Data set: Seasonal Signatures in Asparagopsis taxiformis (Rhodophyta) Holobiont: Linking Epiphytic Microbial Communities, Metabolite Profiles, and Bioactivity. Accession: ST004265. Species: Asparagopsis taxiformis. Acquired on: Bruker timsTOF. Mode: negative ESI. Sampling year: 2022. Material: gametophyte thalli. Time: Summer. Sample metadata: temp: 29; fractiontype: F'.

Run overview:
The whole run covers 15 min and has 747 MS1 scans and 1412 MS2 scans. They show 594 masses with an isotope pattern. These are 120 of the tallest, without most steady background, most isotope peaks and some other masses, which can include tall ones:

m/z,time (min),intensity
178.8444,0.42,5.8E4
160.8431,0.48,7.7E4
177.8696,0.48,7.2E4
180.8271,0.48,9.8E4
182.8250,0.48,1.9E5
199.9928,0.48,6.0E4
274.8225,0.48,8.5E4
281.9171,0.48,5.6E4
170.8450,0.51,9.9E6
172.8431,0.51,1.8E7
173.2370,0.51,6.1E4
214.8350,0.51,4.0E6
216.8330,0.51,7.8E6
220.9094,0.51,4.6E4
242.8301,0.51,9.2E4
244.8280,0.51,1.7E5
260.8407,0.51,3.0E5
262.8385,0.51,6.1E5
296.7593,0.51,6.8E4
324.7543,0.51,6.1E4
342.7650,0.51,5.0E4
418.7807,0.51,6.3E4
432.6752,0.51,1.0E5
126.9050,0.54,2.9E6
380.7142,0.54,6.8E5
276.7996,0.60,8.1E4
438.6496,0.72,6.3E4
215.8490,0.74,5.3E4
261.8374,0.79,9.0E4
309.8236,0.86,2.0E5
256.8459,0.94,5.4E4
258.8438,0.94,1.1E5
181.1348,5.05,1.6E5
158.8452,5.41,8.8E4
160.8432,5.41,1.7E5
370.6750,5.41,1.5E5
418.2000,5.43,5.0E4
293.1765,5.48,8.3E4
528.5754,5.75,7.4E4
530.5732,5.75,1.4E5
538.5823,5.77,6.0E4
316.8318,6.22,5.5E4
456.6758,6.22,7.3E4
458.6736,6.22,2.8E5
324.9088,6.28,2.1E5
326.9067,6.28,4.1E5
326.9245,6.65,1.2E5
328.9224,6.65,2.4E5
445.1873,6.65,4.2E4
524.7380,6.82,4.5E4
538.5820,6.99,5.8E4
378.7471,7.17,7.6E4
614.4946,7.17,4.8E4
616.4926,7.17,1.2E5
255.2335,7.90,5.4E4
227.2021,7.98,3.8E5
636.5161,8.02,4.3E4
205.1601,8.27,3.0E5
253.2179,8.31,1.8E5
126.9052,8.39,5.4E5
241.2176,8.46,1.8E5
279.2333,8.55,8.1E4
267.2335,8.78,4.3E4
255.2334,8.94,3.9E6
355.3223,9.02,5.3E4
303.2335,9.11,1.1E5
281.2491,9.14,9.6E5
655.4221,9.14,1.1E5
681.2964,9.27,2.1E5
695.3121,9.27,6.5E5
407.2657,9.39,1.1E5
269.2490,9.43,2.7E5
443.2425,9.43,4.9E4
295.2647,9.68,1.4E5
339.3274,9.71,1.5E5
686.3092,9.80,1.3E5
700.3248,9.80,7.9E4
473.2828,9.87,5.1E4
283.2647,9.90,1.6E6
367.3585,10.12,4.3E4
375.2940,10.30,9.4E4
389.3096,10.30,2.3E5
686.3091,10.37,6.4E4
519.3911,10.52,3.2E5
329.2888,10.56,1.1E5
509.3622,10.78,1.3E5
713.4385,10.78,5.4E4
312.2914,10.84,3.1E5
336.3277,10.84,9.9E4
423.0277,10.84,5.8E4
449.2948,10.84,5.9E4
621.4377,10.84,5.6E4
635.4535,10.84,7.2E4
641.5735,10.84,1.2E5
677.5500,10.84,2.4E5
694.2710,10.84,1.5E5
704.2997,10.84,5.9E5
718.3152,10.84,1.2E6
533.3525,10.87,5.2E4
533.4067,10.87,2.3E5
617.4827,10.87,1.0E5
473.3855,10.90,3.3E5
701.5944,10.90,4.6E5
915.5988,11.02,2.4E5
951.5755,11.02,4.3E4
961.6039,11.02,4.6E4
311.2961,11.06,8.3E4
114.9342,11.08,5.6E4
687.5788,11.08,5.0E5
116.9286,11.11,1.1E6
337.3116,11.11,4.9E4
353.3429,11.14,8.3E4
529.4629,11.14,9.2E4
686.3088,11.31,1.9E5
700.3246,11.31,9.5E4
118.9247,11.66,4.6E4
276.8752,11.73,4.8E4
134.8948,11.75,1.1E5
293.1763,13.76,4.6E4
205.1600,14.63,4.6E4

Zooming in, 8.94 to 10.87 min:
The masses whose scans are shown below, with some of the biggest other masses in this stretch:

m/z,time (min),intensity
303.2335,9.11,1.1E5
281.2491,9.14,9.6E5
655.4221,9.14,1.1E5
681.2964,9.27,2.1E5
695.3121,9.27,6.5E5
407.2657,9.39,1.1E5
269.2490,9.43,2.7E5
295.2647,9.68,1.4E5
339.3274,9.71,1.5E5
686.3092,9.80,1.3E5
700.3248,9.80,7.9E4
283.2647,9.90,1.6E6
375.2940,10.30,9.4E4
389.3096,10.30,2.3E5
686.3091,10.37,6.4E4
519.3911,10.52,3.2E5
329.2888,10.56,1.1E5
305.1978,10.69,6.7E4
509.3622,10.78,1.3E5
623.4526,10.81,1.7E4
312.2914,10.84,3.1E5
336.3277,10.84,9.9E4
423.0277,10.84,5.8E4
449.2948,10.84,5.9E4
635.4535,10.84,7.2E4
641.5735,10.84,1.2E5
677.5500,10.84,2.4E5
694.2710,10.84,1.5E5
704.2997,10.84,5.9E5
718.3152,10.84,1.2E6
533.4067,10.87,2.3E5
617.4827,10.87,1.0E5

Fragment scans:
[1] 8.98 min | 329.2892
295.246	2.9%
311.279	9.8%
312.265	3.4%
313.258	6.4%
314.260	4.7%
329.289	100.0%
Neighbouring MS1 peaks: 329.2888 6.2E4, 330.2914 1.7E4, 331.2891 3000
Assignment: Ion formula probably C20H41OS-. A better scan would help confirm this.

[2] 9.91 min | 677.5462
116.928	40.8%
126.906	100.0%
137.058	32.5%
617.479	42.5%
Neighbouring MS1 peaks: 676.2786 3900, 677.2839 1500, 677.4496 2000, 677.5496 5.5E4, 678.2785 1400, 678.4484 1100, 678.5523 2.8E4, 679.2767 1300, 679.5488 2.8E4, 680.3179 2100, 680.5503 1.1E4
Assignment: Reads as inorganic or metal-containing ion. A better scan would help confirm this.

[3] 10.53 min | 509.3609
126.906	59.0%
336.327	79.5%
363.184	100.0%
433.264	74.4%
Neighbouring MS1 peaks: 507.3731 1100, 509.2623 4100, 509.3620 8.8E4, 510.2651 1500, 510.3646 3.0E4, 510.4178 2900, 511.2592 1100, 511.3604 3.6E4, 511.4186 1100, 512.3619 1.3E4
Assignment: Ion formula probably C27H54ClO6-. This ion alone may not settle the call. Much of the strong signal is not assigned to this ion.

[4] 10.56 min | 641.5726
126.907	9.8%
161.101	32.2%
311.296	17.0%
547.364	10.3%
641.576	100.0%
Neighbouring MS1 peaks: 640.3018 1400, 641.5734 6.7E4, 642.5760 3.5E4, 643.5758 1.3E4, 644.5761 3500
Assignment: Ion formula probably C39H77O6-.

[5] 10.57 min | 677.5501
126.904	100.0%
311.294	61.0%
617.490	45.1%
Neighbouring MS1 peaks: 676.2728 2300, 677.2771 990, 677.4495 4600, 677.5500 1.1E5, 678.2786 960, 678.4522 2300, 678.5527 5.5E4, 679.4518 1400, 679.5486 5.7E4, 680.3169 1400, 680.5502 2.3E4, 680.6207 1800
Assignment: Reads as inorganic or metal-containing ion. A better scan would help confirm this.

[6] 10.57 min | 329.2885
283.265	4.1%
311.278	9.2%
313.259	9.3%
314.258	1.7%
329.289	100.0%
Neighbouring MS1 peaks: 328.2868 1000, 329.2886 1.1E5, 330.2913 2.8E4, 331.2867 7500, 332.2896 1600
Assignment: Ion formula probably C19H38NO3-. What was isolated is the M+1 isotope of that ion.

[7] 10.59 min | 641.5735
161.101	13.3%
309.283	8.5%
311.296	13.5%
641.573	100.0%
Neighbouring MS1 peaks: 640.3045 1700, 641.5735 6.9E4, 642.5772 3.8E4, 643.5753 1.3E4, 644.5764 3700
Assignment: Ion formula probably C39H77O6-. A better scan would help confirm this.

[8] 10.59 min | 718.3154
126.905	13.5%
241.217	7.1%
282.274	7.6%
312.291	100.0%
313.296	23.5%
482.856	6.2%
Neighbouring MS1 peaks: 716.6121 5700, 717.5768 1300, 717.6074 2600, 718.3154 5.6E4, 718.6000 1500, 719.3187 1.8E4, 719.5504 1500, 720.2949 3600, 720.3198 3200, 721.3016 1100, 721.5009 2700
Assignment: Level 4: C37H43F2N7O6 | [M-H]-.
Peak formulas, by exact mass:
241.217 C15H29O2-

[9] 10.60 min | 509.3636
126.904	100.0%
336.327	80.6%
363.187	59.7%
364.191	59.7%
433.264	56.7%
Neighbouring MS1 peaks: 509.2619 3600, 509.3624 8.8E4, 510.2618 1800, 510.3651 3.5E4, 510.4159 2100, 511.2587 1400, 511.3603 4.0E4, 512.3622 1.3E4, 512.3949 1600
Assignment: Ion formula probably C33H49O4-. A better scan would help confirm this. Much of the strong signal is not assigned to this ion.

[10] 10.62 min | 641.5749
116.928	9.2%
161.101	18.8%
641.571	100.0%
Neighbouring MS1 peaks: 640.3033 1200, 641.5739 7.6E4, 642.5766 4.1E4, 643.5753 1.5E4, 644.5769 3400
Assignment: Ion formula probably C39H77O6-. A better scan would help confirm this.

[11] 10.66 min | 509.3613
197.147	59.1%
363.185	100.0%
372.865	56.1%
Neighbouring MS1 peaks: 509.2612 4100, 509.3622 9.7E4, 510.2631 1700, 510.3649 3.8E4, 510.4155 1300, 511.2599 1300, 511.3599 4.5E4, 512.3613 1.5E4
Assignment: Ion formula probably C27H54ClO6-. This ion alone may not settle the call. Much of the strong signal is not assigned to this ion.

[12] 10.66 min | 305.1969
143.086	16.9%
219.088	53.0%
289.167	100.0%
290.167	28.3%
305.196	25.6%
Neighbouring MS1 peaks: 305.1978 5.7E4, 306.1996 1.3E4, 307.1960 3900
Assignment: Ion formula probably C15H29O6-. A better scan would help confirm this.

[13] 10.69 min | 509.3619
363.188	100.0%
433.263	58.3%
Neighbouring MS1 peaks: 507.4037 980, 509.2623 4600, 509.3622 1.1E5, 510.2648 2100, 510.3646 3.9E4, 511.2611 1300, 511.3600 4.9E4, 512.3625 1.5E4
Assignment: Ion formula probably C33H49O4-. A better scan would help confirm this. Much of the strong signal is not assigned to this ion.

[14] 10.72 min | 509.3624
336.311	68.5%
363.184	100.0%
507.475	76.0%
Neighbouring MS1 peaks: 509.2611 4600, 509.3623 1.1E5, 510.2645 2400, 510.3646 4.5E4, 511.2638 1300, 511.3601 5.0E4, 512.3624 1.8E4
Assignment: Ion formula probably C33H49O4-. A better scan would help confirm this. Much of the strong signal is not assigned to this ion.

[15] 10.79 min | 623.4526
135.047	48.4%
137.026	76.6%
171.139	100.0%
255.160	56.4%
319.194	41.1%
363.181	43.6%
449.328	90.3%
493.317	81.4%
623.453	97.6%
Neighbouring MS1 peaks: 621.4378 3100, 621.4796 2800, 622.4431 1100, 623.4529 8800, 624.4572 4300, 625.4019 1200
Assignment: Ion formula probably C36H63O8-.
Peak formulas, by exact mass:
171.139 C10H19O2-
255.160 C14H23O4-
449.328 C27H45O5-
493.317 C28H45O7-
623.453 C36H63O8- (precursor)

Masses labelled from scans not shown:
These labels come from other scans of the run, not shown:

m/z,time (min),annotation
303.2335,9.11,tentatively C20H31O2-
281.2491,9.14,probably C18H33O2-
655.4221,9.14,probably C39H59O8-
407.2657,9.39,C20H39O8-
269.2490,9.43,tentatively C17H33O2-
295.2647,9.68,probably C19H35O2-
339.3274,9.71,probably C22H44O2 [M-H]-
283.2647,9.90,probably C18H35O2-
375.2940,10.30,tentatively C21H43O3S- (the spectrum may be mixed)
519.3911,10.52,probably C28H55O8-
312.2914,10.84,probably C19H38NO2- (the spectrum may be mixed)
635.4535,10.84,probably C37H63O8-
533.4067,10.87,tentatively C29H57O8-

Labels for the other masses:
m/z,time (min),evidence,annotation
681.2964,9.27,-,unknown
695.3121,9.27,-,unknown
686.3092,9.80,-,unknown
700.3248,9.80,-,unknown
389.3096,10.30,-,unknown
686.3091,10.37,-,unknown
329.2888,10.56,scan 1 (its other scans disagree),tentatively C20H41OS-
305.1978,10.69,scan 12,tentatively C15H29O6-
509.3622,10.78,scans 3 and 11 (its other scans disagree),tentatively C27H54ClO6- (the spectrum may be mixed)
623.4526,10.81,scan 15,tentatively C36H63O8-
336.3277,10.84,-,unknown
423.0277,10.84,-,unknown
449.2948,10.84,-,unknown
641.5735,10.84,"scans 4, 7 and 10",tentatively C39H77O6-
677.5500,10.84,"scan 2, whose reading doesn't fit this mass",unknown
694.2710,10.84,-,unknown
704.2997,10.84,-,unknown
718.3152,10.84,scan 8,probably C37H43F2N7O6 [M-H]-
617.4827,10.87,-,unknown